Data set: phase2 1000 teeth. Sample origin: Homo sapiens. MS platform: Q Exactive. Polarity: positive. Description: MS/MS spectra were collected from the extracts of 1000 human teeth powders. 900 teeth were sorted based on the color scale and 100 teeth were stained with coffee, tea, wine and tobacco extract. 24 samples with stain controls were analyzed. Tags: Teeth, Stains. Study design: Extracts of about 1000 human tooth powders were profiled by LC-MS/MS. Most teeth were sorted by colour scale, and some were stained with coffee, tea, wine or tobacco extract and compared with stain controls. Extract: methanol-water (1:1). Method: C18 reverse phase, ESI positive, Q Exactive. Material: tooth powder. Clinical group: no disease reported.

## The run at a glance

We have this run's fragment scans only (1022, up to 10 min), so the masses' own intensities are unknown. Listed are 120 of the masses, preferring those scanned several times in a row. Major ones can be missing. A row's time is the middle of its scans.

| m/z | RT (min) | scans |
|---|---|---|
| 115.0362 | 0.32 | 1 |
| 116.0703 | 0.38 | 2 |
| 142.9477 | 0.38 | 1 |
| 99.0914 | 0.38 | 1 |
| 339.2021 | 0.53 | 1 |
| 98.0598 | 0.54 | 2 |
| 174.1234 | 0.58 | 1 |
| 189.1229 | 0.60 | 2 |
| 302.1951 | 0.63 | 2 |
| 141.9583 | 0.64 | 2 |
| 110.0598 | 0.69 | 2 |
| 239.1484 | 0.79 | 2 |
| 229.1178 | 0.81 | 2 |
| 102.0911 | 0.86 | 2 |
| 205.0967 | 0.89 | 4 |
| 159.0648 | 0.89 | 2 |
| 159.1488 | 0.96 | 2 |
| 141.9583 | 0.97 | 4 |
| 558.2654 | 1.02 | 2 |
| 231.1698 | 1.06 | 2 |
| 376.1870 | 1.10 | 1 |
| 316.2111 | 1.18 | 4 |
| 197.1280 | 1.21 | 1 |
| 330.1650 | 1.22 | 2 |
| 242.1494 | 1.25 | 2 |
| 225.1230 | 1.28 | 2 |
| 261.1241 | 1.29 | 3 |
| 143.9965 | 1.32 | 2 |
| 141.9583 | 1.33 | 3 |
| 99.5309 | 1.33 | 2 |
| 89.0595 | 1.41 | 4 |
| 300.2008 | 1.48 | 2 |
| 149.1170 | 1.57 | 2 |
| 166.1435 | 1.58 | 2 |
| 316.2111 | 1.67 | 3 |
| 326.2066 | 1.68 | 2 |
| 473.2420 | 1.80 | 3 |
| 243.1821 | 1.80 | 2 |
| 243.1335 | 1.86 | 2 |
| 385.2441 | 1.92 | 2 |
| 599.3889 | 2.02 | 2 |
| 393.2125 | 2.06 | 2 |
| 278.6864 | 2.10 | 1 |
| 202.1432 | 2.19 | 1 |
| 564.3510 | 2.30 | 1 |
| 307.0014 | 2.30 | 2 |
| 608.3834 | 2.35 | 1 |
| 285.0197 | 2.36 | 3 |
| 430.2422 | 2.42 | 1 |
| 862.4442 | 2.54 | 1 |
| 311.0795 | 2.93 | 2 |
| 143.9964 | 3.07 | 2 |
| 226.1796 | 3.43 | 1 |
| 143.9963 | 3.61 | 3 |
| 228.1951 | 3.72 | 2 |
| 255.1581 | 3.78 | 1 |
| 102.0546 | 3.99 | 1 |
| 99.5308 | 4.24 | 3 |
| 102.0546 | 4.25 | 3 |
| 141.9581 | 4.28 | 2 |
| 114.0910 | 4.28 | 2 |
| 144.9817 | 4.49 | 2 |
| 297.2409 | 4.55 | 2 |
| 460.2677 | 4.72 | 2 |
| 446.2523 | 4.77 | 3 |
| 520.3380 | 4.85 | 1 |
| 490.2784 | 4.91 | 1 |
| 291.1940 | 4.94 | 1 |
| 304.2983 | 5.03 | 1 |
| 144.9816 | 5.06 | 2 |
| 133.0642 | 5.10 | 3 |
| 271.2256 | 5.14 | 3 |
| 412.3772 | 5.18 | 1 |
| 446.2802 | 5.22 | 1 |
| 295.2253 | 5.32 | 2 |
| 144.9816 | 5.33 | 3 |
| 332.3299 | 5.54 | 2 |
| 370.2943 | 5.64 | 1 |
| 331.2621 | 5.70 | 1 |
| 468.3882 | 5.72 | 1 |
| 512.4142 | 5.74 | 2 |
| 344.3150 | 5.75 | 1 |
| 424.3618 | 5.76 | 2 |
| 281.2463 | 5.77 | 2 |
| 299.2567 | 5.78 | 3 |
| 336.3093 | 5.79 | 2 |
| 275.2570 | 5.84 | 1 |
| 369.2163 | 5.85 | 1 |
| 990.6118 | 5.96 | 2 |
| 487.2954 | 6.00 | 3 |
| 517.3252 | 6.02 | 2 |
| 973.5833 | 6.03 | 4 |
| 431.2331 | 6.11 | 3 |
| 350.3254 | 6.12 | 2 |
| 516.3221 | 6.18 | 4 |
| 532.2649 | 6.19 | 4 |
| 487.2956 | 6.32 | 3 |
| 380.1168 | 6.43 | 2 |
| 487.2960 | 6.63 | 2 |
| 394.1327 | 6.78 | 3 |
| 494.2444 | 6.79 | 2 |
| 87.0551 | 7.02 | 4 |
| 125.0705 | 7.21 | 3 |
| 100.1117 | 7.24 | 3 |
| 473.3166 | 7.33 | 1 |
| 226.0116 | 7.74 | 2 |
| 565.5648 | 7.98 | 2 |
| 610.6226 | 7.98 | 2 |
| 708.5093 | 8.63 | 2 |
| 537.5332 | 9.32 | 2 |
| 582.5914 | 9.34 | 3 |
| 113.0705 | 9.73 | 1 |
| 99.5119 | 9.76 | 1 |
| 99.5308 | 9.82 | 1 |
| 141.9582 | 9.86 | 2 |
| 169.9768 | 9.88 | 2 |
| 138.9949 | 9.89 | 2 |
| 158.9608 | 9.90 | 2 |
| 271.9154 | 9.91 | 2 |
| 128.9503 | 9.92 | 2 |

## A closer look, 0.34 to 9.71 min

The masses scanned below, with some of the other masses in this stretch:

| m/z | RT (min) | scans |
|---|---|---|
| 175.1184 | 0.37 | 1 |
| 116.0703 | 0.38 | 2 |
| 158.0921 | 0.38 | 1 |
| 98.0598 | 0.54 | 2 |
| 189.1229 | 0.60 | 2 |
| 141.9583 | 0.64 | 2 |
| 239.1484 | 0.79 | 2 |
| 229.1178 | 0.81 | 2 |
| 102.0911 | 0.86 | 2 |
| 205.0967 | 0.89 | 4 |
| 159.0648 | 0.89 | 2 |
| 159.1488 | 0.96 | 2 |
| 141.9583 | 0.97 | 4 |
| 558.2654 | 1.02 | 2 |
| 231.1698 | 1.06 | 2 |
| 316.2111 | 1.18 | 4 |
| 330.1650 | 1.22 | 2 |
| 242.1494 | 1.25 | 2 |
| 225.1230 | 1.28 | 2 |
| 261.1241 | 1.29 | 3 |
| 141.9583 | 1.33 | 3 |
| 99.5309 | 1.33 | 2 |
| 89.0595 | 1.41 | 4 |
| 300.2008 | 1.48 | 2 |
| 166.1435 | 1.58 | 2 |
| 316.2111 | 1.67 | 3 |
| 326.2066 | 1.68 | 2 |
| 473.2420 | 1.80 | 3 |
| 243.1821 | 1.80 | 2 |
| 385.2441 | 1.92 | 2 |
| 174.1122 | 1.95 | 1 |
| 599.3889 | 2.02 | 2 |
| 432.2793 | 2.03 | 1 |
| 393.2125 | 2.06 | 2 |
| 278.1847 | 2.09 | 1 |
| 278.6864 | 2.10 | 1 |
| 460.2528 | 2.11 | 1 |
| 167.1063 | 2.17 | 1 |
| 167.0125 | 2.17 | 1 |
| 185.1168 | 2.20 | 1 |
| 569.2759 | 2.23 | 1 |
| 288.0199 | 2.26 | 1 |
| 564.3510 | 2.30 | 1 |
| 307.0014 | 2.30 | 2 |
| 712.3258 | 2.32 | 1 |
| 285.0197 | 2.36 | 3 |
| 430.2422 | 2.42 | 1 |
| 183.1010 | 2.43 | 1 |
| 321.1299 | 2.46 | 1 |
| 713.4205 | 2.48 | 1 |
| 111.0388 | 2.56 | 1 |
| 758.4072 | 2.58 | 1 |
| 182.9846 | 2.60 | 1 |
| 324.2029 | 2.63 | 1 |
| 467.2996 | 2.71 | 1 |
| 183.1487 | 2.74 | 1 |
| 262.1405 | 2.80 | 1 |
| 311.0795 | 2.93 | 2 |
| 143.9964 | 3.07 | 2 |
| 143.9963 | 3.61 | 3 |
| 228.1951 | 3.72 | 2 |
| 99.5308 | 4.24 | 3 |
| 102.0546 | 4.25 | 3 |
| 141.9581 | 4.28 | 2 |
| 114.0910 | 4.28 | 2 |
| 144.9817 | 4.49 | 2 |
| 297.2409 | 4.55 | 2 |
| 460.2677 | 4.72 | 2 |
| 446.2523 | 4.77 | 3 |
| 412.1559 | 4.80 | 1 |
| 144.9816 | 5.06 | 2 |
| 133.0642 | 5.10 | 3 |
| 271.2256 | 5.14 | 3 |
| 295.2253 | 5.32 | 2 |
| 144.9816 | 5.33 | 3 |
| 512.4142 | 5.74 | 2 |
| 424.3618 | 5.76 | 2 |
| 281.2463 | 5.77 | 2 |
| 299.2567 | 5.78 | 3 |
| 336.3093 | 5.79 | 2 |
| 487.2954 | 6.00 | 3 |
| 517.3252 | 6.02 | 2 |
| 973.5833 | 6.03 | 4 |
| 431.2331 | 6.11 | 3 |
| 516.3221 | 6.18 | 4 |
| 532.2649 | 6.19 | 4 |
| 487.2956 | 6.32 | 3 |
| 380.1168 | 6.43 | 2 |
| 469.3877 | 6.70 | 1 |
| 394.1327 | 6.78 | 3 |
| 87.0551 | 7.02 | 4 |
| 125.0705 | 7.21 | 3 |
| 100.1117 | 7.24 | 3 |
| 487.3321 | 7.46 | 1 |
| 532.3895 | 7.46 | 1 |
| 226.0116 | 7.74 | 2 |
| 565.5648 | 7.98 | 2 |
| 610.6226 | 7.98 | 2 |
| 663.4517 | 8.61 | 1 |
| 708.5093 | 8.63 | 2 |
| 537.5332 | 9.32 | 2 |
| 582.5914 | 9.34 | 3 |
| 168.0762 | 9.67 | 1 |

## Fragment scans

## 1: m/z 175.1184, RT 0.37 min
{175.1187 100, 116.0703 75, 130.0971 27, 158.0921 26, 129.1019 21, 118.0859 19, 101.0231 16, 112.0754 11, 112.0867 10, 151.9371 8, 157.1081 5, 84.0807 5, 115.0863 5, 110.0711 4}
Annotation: [M+H]+ of C6H14N4O2; best candidate, uncertain: Arginine, NC(N)=NCCCC(N)C(=O)O. Estimated probability 0.58.
Fragment ions:
  175.1187 C6H15N4O2+ precursor
  158.0921 C6H12N3O2+ (loss of NH3)
  157.1081 C6H13N4O+ (loss of H2O)
  130.0971 C5H12N3O+ (loss of CH3NO)
  118.0859 C5H12NO2+ (loss of CH3N3)
  116.0703 C5H10NO2+ (loss of CH5N3)
  115.0863 C5H11N2O+ (loss of CH4N2O)
  112.0867 C5H10N3+ (loss of CH5NO2)
  110.0711 C5H8N3+
  84.0807 C5H10N+ (loss of CH5N3O2)
Structure candidates for C6H14N4O2 [M+H]+, most likely first:
  Arginine, NC(N)=NCCCC(N)C(=O)O, p=0.58
  2-amino-4-[carbamimidoyl(methyl)amino]butanoic acid, CN(CCC(N)C(=O)O)C(=N)N, p=0.04
  none of these, p=0.38

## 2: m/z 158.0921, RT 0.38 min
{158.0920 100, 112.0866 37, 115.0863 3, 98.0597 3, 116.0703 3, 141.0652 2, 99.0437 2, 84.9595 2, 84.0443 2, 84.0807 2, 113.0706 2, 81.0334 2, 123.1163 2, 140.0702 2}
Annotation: Comes out with scan 1, and the two masses fit one molecule, C6H14N4O2, as [M+H]+ there and [M+H-NH3]+ here. The ion is then C6H12N3O2+.
Fragment ions:
  158.0920 C6H12N3O2+ precursor
  141.0652 C6H9N2O2+ (loss of NH3)
  116.0703 C5H10NO2+ (loss of CH2N2)
  115.0863 C5H11N2O+ (loss of HNCO)
  113.0706 C5H9N2O+ (loss of CH3NO)
  112.0866 C5H10N3+ (loss of CH2O2)
  99.0437 C5H7O2+ (loss of CH5N3)
  98.0597 C5H8NO+ (loss of CH4N2O)
  84.0807 C5H10N+ (loss of CH2N2O2)
  84.0443 C4H6NO+ (loss of C2H6N2O)
  81.0334 C5H5O+ (loss of CH7N3O)

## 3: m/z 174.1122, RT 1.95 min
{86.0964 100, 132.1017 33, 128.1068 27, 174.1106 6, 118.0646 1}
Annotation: [M+H]+ of C8H15NO3; a weak lead is N-acetyl-l-leucine, CC(=O)NC(CC(C)C)C(=O)O or something close to it. Estimated probability 0.63.
Fragment ions:
  174.1106 C8H16NO3+ precursor
  132.1017 C6H14NO2+ (loss of C2H2O)
  128.1068 C7H14NO+ (loss of CH2O2)
  86.0964 C5H12N+ (loss of C3H4O3)

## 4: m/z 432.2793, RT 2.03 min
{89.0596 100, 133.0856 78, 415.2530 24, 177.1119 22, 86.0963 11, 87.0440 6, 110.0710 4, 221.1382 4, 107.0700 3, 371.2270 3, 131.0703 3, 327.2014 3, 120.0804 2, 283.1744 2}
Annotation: Likely Nonaethylene glycol, OCCOCCOCCOCCOCCOCCOCCOCCOCCO (C18H38O10, [M+NH4]+). Estimated probability 0.88. Likely class: Organooxygen compounds.
Fragment ions:
  415.2530 C18H39O10+ (loss of NH3)
  177.1119 C8H17O4+ from *CCOCCOCCOCCO
  133.0856 C6H13O3+ from *CCOCCOCCO
  89.0596 C4H9O2+ from *CCOCCO
  87.0440 C4H7O2+
Structure candidates for C18H38O10 [M+NH4]+, most likely first:
  Nonaethylene glycol, OCCOCCOCCOCCOCCOCCOCCOCCOCCO, p=0.88
  none of these, p=0.12

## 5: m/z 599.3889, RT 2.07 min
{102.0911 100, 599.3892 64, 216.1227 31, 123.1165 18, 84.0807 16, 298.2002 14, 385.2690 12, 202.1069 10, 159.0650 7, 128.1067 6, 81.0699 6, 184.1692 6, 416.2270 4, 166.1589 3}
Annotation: Low-mass fragments fit 159.0650 C7H11O4+, 128.1067 C7H14NO+, 123.1165 C9H15+, 102.0911 C5H12NO+, 84.0807 C5H10N+, 81.0699 C6H9+. Commonly read as 84.0807 (lysine or pipecolate immonium), though other structures fit. Tentative formulas, best first: C31H55N2O9+, score 0.39. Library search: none.

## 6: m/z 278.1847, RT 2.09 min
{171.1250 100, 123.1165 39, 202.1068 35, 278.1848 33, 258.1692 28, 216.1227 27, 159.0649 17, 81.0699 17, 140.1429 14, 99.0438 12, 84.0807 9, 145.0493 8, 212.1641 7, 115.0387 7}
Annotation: Low-mass fragments fit 140.1429 C9H18N+, 123.1165 C9H15+, 99.0438 C5H7O2+, 84.0807 C5H10N+, 81.0699 C6H9+. Formula: undetermined. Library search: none.

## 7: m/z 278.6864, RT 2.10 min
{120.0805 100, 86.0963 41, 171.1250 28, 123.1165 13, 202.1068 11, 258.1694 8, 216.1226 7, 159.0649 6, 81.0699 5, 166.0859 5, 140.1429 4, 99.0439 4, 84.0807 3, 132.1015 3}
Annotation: Formula: undetermined. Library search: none.

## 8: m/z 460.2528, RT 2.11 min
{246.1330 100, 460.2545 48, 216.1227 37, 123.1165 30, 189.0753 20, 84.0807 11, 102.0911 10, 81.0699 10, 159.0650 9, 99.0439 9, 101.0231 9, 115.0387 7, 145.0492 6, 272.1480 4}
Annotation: C22H38NO9+; most likely C22H37NO9 as [M+H]+. No structure assigned. Estimated probability 0.87.
Fragment ions:
  460.2545 C22H38NO9+ precursor
  272.1480 C13H22NO5+ (loss of C9H16O4)
  246.1330 C11H20NO5+
  216.1227 C10H18NO4+
  189.0753 C8H13O5+
  159.0650 C7H11O4+
  145.0492 C6H9O4+
  123.1165 C9H15+
  115.0387 C5H7O3+
  102.0911 C5H12NO+
  101.0231 C4H5O3+
  99.0439 C5H7O2+
  84.0807 C5H10N+
  81.0699 C6H9+
Structure candidates for C22H37NO9 [M+H]+, most likely first:
  COC(=O)CCC(=O)OC1CC(C)(C)N(CCOC(=O)CCC(=O)OCCO)C(C)(C)C1 (in silico), p=0.20
  none of these, p=0.80

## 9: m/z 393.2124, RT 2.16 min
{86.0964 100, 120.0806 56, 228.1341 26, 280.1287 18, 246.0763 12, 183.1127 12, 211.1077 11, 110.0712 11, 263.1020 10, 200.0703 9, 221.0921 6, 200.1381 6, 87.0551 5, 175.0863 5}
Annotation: [M+H]+ of C19H28N4O5; a weak lead is Leu-Asn-Phe, CC(C)CC(N)C(=O)NC(CC(N)=O)C(=O)NC(Cc1ccccc1)C(=O)O or something close to it. Estimated probability 0.52.
Fragment ions:
  280.1287 C13H18N3O4+ (loss of C6H11NO)
  263.1020 C13H15N2O4+ (loss of C6H14N2O)
  246.0763 C13H12NO4+ (loss of C6H17N3O)
  228.1341 C10H18N3O3+ (loss of C9H11NO2)
  221.0921 C11H13N2O3+ (loss of C8H16N2O2)
  211.1077 C10H15N2O3+ (loss of C9H14N2O2)
  200.1381 C9H18N3O2+ (loss of C10H11NO3)
  200.0703 C12H10NO2+ (loss of C7H19N3O3)
  183.1127 C9H15N2O2+
  175.0863 C10H11N2O+
  120.0806 C8H10N+
  110.0712 C5H8N3+
  87.0551 C3H7N2O+
  86.0964 C5H12N+
Structure candidates for C19H28N4O5 [M+H]+, most likely first:
  Leu-Asn-Phe, CC(C)CC(N)C(=O)NC(CC(N)=O)C(=O)NC(Cc1ccccc1)C(=O)O, p=0.30
  Ile-Asn-Phe, CCC(C)C(N)C(=O)NC(CC(N)=O)C(=O)NC(Cc1ccccc1)C(=O)O, p=0.10
  none of these, p=0.60

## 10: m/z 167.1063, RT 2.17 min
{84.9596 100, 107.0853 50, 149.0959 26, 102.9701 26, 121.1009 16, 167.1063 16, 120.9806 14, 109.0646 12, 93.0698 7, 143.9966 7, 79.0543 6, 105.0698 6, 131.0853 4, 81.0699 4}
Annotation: Ion formula C10H15O2+; adduct and structure open. May be an in-source fragment. Some main peaks are unassigned, so the spectrum may be mixed.

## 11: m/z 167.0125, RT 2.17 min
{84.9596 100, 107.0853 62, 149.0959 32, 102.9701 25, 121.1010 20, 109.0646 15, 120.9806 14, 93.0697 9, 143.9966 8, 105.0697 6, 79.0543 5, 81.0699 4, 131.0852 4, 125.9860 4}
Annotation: Probably not a sample metabolite as such: calcium adduct ion, CaC5H7N2O2+. This scan alone may not settle the call. Estimated probability 0.70.

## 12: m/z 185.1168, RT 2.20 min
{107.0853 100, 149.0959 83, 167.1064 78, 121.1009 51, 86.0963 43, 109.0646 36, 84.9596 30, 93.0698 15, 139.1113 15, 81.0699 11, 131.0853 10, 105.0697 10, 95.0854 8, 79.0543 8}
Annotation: Precursor loses H2O to 167.1064, 2 H2O to 149.0959, CH2O2 to 139.1113, CH2O2 + H2O to 121.1009. Low-mass fragments fit 139.1113 C9H15O+, 121.1009 C9H13+, 109.0646 C7H9O+, 107.0853 C8H11+, 95.0854 C7H11+, 93.0698 C7H9+, 81.0699 C6H9+, 79.0543 C6H7+. Formula: undetermined. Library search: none.

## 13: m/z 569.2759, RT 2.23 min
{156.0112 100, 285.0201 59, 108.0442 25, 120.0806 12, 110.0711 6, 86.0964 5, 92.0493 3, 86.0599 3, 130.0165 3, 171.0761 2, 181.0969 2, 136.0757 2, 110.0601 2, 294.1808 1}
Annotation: Low-mass fragments fit 120.0806 C8H10N+, 110.0711 C5H8N3+, 108.0442 C6H6NO+, 86.0964 C5H12N+. Formula: undetermined. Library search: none.

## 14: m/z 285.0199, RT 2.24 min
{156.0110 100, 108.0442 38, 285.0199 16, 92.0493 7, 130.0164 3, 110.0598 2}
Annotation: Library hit: Sulfachloropyridazine; C10H9ClN4O2S; [M+H]+; Nc1ccc(S(=O)(=O)Nc2ccc(Cl)nn2)cc1.
Fragment ions:
  285.0199 C10H10ClN4O2S+ precursor
  156.0110 C6H6NO2S+ from *S(=O)(=O)c1ccc(N)cc1
  130.0164 C4H5ClN3+ from *Nc1ccc(Cl)nn1
  110.0598 C6H8NO+ (loss of C4H2ClN3OS)
  108.0442 C6H6NO+ (loss of C4H4ClN3OS)
  92.0493 C6H6N+ from *c1ccc(N)cc1

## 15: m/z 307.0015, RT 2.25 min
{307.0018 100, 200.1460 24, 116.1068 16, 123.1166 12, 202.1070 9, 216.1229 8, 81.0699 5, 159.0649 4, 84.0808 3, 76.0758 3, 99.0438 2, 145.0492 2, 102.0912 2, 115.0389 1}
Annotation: Elutes with scan 14, and the two masses fit one molecule, C10H9ClN4O2S, as [M+H]+ there and [M+Na]+ here. That would make the ion C10H9ClN4NaO2S+.

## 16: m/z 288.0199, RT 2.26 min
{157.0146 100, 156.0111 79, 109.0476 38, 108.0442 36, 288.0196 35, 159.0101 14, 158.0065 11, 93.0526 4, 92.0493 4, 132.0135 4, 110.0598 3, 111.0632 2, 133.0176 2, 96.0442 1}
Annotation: Likely Cc1onc(NS(=O)(=O)c2ccc(N)cc2)c1Cl (C10H10ClN3O3S, [M+H]+). Estimated probability 0.73.
Fragment ions:
  288.0196 C10H11ClN3O3S+ precursor
  159.0101 C6H7O3S+ (loss of C4H4ClN3)
  156.0111 C6H6NO2S+ from *S(=O)(=O)c1ccc(N)cc1
  108.0442 C6H6NO+ (loss of C4H5ClN2O2S)
Structure candidates for C10H10ClN3O3S [M+H]+, most likely first:
  Cc1onc(NS(=O)(=O)c2ccc(N)cc2)c1Cl, p=0.73
  none of these, p=0.27

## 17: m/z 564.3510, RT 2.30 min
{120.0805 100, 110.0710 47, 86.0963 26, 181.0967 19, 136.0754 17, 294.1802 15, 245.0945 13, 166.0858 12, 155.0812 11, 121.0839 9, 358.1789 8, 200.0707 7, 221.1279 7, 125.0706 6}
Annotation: Low-mass fragments fit 155.0812 C7H11N2O2+, 136.0754 C8H10NO+, 125.0706 C6H9N2O+, 120.0805 C8H10N+, 110.0710 C5H8N3+, 86.0963 C5H12N+. Commonly read as 136.0754 (tyrosine immonium), 120.0805 (phenylalanine immonium), 110.0710 (histidine immonium), though other structures fit. Formula: undetermined. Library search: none.

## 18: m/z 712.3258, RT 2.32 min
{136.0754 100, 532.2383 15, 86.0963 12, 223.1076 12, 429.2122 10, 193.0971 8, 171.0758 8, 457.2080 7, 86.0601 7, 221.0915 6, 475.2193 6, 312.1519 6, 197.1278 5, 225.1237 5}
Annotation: C34H46N7O10+; most likely C34H45N7O10 as [M+H]+. No structure assigned. Estimated probability 0.88.
Fragment ions:
  532.2383 C25H34N5O8+ (loss of C9H12N2O2)
  457.2080 C23H29N4O6+
  225.1237 C11H17N2O3+
  223.1076 C11H15N2O3+
  221.0915 C11H13N2O3+
  197.1278 C10H17N2O2+
  193.0971 C10H13N2O2+
  171.0758 C7H11N2O3+
  136.0754 C8H10NO+
  86.0963 C5H12N+
  86.0601 C4H8NO+
Structure candidates for C34H45N7O10 [M+H]+, most likely first:
  CC(C)CC(NC(=O)C1CCC(=O)N1)C(=O)NC(CO)C(=O)NC(Cc1ccc(O)cc1)C(=O)NCC(=O)NC(Cc1ccc(O)cc1)C(N)=O (in silico), p=0.11
  CCC(C)C(NC(=O)C1CCC(=O)N1)C(=O)NC(CO)C(=O)NC(Cc1ccc(O)cc1)C(=O)NCC(=O)NC(Cc1ccc(O)cc1)C(N)=O (in silico), p=0.03
  none of these, p=0.86

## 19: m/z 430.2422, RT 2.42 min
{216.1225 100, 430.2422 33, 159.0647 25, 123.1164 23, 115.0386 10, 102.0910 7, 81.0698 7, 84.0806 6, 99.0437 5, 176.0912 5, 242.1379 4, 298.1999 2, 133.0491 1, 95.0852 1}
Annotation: Likely COC(=O)CCC(=O)OCCN1C(C)(C)CC(OC(=O)CCC(=O)OC)CC1(C)C (C21H35NO8, [M+H]+). Estimated probability 0.78. Likely class: Carboxylic acids and derivatives.
Fragment ions:
  430.2422 C21H36NO8+ precursor
  242.1379 C12H20NO4+ (loss of C9H16O4)
  216.1225 C10H18NO4+
  176.0912 C7H14NO4+
  159.0647 C7H11O4+ from *CCOC(=O)CCC(=O)OC
  123.1164 C9H15+
  115.0386 C5H7O3+ from *C(=O)CCC(=O)OC
  102.0910 C5H12NO+
  99.0437 C5H7O2+
  84.0806 C5H10N+ tetrahydropyridinium (piperidine type)
  81.0698 C6H9+
Structure candidates for C21H35NO8 [M+H]+, most likely first:
  COC(=O)CCC(=O)OCCN1C(C)(C)CC(OC(=O)CCC(=O)OC)CC1(C)C, p=0.78
  none of these, p=0.22

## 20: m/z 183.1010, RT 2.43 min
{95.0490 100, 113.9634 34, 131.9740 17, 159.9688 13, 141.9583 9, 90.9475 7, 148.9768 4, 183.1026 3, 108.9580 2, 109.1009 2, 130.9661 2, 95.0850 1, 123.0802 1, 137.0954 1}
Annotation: C10H15O3+; most likely C10H14O3 as [M+H]+. No structure assigned. Estimated probability 0.79.
Fragment ions:
  183.1026 C10H15O3+ precursor
  95.0490 C6H7O+ (loss of C4H8O2)
Structure candidates for C10H14O3 [M+H]+, most likely first:
  CC=CC=CC(=O)OCC=CCO (in silico), p=0.14
  none of these, p=0.86

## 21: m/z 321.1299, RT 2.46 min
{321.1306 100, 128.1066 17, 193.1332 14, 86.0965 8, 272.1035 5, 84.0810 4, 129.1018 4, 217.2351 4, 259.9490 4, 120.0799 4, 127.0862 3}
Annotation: Low-mass fragments fit 129.1018 C6H13N2O+, 128.1066 C7H14NO+, 127.0862 C6H11N2O+, 120.0799 C8H10N+, 86.0965 C5H12N+, 84.0810 C5H10N+. Commonly read as 120.0799 (phenylalanine immonium), 86.0965 (leucine or isoleucine immonium), 84.0810 (lysine or pipecolate immonium), though other structures fit. Formula: undetermined. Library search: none.

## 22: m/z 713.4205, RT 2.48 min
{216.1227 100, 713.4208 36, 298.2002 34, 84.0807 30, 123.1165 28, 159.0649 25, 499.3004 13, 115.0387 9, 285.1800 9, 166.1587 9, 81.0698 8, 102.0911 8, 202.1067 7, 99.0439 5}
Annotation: Tentative composition C36H61N2O12+. Estimated probability 0.67.
Fragment ions:
  713.4208 C36H61N2O12+ precursor
  499.3004 C25H43N2O8+
  298.2002 C16H28NO4+
  285.1800 C14H25N2O4+
  216.1227 C10H18NO4+
  202.1067 C9H16NO4+
  166.1587 C11H20N+
  159.0649 C7H11O4+
  123.1165 C9H15+
  115.0387 C5H7O3+
  102.0911 C5H12NO+
  99.0439 C5H7O2+
  84.0807 C5H10N+
  81.0698 C6H9+

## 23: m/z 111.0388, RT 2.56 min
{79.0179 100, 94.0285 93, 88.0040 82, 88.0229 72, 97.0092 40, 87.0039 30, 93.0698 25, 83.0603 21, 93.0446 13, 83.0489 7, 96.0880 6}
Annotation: Formula: undetermined. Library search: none.

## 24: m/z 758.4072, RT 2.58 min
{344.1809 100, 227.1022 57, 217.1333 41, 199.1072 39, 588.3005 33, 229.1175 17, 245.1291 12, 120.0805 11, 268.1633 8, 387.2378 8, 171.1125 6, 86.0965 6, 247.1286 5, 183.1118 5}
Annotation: C37H56N7O10+; most likely C37H55N7O10 as [M+H]+. No structure assigned. Estimated probability 0.82.
Fragment ions:
  588.3005 C29H42N5O8+ (loss of C8H14N2O2)
  229.1175 C10H17N2O4+
  227.1022 C10H15N2O4+
  217.1333 C13H17N2O+
  199.1072 C9H15N2O3+
  183.1118 C9H15N2O2+
  171.1125 C8H15N2O2+
  120.0805 C8H10N+
  86.0965 C5H12N+
Structure candidates for C37H55N7O10 [M+H]+, most likely first:
  CC(NC(=O)C(N)C(C)C)C(=O)N1CCCC1C(=O)NC(Cc1ccccc1)C(=O)N1CCCC1C(=O)NC(CCC(=O)O)C(=O)NC(C(=O)O)C(C)C (in silico), p=0.15
  none of these, p=0.85

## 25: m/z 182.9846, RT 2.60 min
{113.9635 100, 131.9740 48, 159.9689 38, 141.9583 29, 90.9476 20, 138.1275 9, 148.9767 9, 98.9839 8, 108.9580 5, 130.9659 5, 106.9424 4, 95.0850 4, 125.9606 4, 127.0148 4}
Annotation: Likely inorganic or metal-containing ion. Estimated probability 0.80.

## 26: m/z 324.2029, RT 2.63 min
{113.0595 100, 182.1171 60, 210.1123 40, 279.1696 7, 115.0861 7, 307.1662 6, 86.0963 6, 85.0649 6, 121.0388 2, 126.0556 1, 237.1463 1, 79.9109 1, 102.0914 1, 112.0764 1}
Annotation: Low-mass fragments fit 115.0861 C5H11N2O+, 113.0595 C6H9O2+, 86.0963 C5H12N+, 85.0649 C5H9O+. Formula: undetermined. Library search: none.

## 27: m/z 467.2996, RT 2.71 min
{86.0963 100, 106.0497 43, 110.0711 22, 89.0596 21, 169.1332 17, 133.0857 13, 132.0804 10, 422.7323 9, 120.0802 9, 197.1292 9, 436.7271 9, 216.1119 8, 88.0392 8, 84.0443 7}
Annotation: Low-mass fragments fit 169.1332 C9H17N2O+, 133.0857 C6H13O3+, 132.0804 C9H10N+, 120.0802 C8H10N+, 110.0711 C5H8N3+, 106.0497 C3H8NO3+, 89.0596 C4H9O2+, 88.0392 C3H6NO2+, 86.0963 C5H12N+, 84.0443 C4H6NO+. Commonly read as 110.0711 (histidine immonium), 89.0596 (polyethylene glycol unit), 86.0963 (leucine or isoleucine immonium), though other structures fit. Formula: undetermined. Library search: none.

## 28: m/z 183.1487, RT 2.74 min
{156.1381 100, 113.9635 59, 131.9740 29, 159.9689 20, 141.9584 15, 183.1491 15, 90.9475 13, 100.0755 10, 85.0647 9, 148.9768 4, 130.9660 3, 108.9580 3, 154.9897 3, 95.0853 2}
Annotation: Ion formula C10H19N2O+; adduct and structure open. This scan alone may not settle the call. Some main peaks are unassigned, so the spectrum may be mixed.

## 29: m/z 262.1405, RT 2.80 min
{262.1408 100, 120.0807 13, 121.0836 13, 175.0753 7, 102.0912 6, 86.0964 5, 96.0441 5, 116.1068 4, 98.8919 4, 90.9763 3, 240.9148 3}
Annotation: Ion formula C13H21NNaO3+; adduct and structure open. This ion alone may not settle the call. Estimated probability 0.91.
Fragment ions:
  262.1408 C13H21NNaO3+ precursor
  175.0753 C11H11O2+
  120.0807 C8H10N+ (loss of C5H11NaO3)
  116.1068 C6H14NO+ (loss of C7H7NaO2)
  102.0912 C5H12NO+ (loss of C8H9NaO2)
  96.0441 C5H6NO+ (loss of C8H15NaO2)
  86.0964 C5H12N+ (loss of C8H9NaO3)

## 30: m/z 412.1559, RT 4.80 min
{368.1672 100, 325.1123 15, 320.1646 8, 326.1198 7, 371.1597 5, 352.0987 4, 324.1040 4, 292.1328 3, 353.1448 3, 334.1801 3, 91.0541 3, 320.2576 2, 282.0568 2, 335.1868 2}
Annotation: C23H26NO4S+; most likely C23H25NO4S as [M+H]+. No structure assigned. Estimated probability 0.77.
Fragment ions:
  368.1672 C22H26NO2S+ (loss of CO2)
  352.0987 C20H18NO3S+ (loss of C3H8O)
  326.1198 C19H20NO2S+ (loss of C4H6O2)
  325.1123 C19H19NO2S+•
  320.1646 C21H22NO2+ (loss of C2H4O2S)

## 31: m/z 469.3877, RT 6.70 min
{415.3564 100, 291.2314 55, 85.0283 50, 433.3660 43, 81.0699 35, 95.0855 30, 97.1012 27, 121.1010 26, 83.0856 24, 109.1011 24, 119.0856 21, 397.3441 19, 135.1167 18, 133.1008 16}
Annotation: Tentative composition C28H53O5+. Estimated probability 0.71.
Fragment ions:
  433.3660 C28H49O3+ (loss of 2 H2O)
  415.3564 C28H47O2+ (loss of 3 H2O)
  397.3441 C28H45O+
  135.1167 C10H15+
  133.1008 C10H13+
  121.1010 C9H13+
  119.0856 C9H11+
  109.1011 C8H13+
  97.1012 C7H13+
  95.0855 C7H11+
  85.0283 C4H5O2+
  83.0856 C6H11+
  81.0699 C6H9+

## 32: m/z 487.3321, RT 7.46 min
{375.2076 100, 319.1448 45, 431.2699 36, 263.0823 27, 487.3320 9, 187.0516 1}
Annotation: C30H48O3P+; most likely C30H47O3P as [M+H]+. No structure assigned. Estimated probability 0.98. Likely class: Benzene and substituted derivatives.
Fragment ions:
  487.3320 C30H48O3P+ precursor
  431.2699 C26H40O3P+ (loss of C4H8)
  375.2076 C22H32O3P+ (loss of C8H16)
  319.1448 C18H24O3P+ (loss of C12H24)
  263.0823 C14H16O3P+
Structure candidates for C30H47O3P [M+H]+, most likely first:
  CCP(=O)(Oc1ccc(C(C)(C)C)cc1C(C)(C)C)Oc1ccc(C(C)(C)C)cc1C(C)(C)C (in silico), p=0.08
  bis(2,4-ditert-butyl-6-methylphenyl) hydrogen phosphite, Cc1cc(C(C)(C)C)cc(C(C)(C)C)c1OP(O)Oc1c(C)cc(C(C)(C)C)cc1C(C)(C)C, p=0.06
  bis(2,4-ditert-butylphenyl) ethyl phosphite, CCOP(Oc1ccc(C(C)(C)C)cc1C(C)(C)C)Oc1ccc(C(C)(C)C)cc1C(C)(C)C, p=0.04
  bis(2,6-ditert-butyl-4-methylphenyl) hydrogen phosphite, Cc1cc(C(C)(C)C)c(OP(O)Oc2c(C(C)(C)C)cc(C)cc2C(C)(C)C)c(C(C)(C)C)c1, p=0.04
  none of these, p=0.78

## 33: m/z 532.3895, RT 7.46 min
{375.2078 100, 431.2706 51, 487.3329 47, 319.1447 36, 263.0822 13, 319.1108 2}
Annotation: Ion formula C32H55NO3P+; adduct and structure open. Estimated probability 0.98.
Fragment ions:
  487.3329 C30H48O3P+ (loss of C2H7N)
  431.2706 C26H40O3P+ (loss of C6H15N)
  375.2078 C22H32O3P+ (loss of C10H23N)
  319.1447 C18H24O3P+
  263.0822 C14H16O3P+

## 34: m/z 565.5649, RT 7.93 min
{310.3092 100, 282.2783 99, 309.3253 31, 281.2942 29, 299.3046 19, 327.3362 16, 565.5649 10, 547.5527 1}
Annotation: Ion formula C36H73N2O2+; adduct and structure open. Estimated probability 1.00. Likely class: Fatty Acyls.
Fragment ions:
  565.5649 C36H73N2O2+ precursor
  327.3362 C20H43N2O+
  310.3092 C20H40NO+
  309.3253 C20H41N2+
  299.3046 C18H39N2O+
  282.2783 C18H36NO+
  281.2942 C18H37N2+

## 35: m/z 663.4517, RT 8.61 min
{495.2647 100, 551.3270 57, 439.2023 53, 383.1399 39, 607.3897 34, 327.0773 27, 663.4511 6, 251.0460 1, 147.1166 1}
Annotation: Tris(2,4-di-tert-butylphenyl)phosphate, C42H63O4P, [M+H]+, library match (level 2). SMILES CC(C)(C)c1ccc(OP(=O)(Oc2ccc(C(C)(C)C)cc2C(C)(C)C)Oc2ccc(C(C)(C)C)cc2C(C)(C)C)c(C(C)(C)C)c1 Regioisomers cannot be ruled out by MS2.
Fragment ions:
  663.4511 C42H64O4P+ precursor
  607.3897 C38H56O4P+ (loss of C4H8)
  551.3270 C34H48O4P+ (loss of C8H16)
  495.2647 C30H40O4P+ (loss of C12H24)
  439.2023 C26H32O4P+
  383.1399 C22H24O4P+

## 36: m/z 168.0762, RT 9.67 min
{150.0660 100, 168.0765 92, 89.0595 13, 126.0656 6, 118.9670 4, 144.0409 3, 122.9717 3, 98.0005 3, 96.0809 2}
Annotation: Ion formula C7H10N3O2+; adduct and structure open. Estimated probability 1.00.
Fragment ions:
  168.0765 C7H10N3O2+ precursor
  150.0660 C7H8N3O+ (loss of H2O)
  126.0656 C5H8N3O+ (loss of C2H2O)

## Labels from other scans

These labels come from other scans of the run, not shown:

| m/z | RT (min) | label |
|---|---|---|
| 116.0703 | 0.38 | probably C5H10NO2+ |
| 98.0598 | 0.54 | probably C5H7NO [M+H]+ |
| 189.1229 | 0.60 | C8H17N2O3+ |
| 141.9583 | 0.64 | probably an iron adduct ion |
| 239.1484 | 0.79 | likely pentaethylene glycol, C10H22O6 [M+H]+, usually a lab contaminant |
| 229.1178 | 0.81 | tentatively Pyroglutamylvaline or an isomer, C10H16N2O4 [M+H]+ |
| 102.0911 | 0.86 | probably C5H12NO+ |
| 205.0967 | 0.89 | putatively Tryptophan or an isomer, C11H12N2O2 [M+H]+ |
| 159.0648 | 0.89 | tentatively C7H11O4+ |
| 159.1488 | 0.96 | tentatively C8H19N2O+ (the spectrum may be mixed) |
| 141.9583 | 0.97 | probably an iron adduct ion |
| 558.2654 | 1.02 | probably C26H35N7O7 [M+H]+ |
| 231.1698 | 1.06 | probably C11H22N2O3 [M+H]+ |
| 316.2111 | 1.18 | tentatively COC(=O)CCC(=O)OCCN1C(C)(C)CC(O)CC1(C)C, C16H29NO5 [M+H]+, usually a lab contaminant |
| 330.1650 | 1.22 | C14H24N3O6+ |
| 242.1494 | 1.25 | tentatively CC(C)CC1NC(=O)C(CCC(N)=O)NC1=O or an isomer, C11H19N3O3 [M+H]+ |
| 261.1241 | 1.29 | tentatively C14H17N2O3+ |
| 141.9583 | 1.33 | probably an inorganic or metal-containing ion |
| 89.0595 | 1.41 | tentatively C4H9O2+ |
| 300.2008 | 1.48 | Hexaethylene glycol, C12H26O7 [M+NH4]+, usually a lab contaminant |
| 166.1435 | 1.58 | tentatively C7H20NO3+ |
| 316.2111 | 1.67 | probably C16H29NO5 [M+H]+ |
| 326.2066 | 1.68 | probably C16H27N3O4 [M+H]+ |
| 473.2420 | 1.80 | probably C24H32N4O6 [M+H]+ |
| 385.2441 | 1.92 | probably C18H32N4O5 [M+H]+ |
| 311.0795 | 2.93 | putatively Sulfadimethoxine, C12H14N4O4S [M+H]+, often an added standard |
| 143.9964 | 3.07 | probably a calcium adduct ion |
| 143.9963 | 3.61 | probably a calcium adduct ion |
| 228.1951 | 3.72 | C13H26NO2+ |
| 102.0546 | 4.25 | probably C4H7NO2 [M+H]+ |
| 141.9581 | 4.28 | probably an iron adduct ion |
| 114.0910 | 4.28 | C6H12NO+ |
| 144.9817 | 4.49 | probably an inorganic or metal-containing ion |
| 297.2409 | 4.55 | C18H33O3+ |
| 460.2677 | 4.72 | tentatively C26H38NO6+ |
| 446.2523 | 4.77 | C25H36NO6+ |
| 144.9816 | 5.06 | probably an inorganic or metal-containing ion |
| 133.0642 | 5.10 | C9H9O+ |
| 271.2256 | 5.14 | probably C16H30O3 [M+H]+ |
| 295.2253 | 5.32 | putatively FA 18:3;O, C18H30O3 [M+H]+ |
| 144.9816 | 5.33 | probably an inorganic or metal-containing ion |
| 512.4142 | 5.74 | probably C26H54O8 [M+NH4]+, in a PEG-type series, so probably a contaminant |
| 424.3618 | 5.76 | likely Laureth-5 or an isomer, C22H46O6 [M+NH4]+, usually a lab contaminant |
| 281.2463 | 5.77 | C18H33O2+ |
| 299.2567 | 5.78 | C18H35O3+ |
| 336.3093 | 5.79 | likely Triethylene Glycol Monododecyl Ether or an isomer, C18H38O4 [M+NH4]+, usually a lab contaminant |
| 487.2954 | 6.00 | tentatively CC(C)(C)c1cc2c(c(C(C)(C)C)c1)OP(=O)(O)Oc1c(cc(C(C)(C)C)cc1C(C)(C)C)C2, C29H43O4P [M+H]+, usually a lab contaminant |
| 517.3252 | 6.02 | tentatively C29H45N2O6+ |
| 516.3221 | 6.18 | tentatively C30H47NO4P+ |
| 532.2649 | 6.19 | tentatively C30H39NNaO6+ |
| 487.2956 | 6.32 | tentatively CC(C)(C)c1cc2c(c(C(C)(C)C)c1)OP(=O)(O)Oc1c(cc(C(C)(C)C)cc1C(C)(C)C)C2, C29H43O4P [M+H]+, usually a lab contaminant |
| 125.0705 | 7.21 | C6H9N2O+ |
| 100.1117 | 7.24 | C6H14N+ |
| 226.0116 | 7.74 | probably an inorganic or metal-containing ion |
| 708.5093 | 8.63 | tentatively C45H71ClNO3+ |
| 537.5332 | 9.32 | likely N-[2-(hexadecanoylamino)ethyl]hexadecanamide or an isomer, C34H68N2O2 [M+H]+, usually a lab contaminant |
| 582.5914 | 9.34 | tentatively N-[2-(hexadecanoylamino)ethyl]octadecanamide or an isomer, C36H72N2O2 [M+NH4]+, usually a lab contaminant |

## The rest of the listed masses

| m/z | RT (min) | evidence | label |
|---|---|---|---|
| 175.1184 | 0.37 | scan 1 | tentatively Arginine, C6H14N4O2 [M+H]+ |
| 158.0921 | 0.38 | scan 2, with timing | probably [M+H-NH3]+ of the molecule that gives 175.1184 (tentatively Arginine) |
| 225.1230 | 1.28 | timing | probably [M+H-NH3]+ of the molecule that gives 242.1494 (tentatively CC(C)CC1NC(=O)C(CCC(N)=O)NC1=O or an isomer) |
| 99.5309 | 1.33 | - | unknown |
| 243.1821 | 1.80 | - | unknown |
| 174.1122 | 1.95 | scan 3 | tentatively N-acetyl-l-leucine or an isomer, C8H15NO3 [M+H]+ |
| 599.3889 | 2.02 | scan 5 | unknown |
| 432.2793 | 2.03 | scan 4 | likely Nonaethylene glycol, C18H38O10 [M+NH4]+, usually a lab contaminant |
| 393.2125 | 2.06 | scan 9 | tentatively Leu-Asn-Phe or an isomer, C19H28N4O5 [M+H]+ |
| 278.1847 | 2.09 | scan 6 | unknown |
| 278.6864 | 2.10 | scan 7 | unknown |
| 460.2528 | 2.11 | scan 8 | probably C22H37NO9 [M+H]+ |
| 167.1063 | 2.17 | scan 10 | probably C10H15O2+ (the spectrum may be mixed) |
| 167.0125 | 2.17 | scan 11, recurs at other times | probably a calcium adduct ion (perhaps background, or a peak's tail) |
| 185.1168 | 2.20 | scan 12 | unknown |
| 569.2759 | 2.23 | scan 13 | unknown |
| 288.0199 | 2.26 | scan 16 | likely Cc1onc(NS(=O)(=O)c2ccc(N)cc2)c1Cl, C10H10ClN3O3S [M+H]+, often an added standard |
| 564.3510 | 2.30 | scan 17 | unknown |
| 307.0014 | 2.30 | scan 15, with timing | probably [M+Na]+ of the molecule that gives 285.0197 (putatively Sulfachloropyridazine), often an added standard |
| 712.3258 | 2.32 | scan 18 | probably C34H45N7O10 [M+H]+ |
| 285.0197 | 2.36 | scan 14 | putatively Sulfachloropyridazine, C10H9ClN4O2S [M+H]+, often an added standard |
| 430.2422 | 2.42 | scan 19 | likely COC(=O)CCC(=O)OCCN1C(C)(C)CC(OC(=O)CCC(=O)OC)CC1(C)C, C21H35NO8 [M+H]+, usually a lab contaminant |
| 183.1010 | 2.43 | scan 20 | probably C10H14O3 [M+H]+ |
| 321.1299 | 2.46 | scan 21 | unknown |
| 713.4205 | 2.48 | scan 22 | tentatively C36H61N2O12+ |
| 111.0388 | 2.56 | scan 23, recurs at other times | unknown (perhaps background, or a peak's tail) |
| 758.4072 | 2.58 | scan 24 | probably C37H55N7O10 [M+H]+ |
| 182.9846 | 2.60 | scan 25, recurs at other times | probably an inorganic or metal-containing ion (perhaps background, or a peak's tail) |
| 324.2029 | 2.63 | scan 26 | unknown |
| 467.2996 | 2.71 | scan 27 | unknown |
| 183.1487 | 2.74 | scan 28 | probably C10H19N2O+ (the spectrum may be mixed) |
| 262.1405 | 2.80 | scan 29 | probably C13H21NNaO3+ |
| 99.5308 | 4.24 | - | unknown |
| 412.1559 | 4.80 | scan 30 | probably C23H25NO4S [M+H]+ |
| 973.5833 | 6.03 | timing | probably [2M+H]+ of the molecule that gives 487.2954 (C29H43O4P), usually a lab contaminant |
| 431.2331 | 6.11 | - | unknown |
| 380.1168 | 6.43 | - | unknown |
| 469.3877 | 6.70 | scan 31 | tentatively C28H53O5+ |
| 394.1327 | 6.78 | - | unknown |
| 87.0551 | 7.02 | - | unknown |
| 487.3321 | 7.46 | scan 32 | probably C30H47O3P [M+H]+ |
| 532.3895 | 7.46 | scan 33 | C32H55NO3P+ |
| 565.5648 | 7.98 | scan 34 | C36H73N2O2+ |
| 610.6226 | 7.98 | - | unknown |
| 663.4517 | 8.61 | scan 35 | putatively Tris(2,4-di-tert-butylphenyl)phosphate, C42H63O4P [M+H]+, usually a lab contaminant |
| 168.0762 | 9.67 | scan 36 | C7H10N3O2+ |

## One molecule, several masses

- At 0.37 min, 2 masses probably come from one molecule, tentatively Arginine (C6H14N4O2): 175.1184 [M+H]+ and 158.0921 [M+H-NH3]+.
- At 1.25 min, 2 masses probably come from one molecule, tentatively CC(C)CC1NC(=O)C(CCC(N)=O)NC1=O or an isomer (C11H19N3O3): 242.1494 [M+H]+ and 225.1230 [M+H-NH3]+.
- At 2.36 min, 2 masses probably come from one molecule, putatively Sulfachloropyridazine (C10H9ClN4O2S), often an added standard: 285.0197 [M+H]+ and 307.0014 [M+Na]+.
- At 6.00 min, 2 masses probably come from one molecule, tentatively CC(C)(C)c1cc2c(c(C(C)(C)C)c1)OP(=O)(O)Oc1c(cc(C(C)(C)C)cc1C(C)(C)C)C2 (C29H43O4P), usually a lab contaminant: 487.2954 [M+H]+ and 973.5833 [2M+H]+.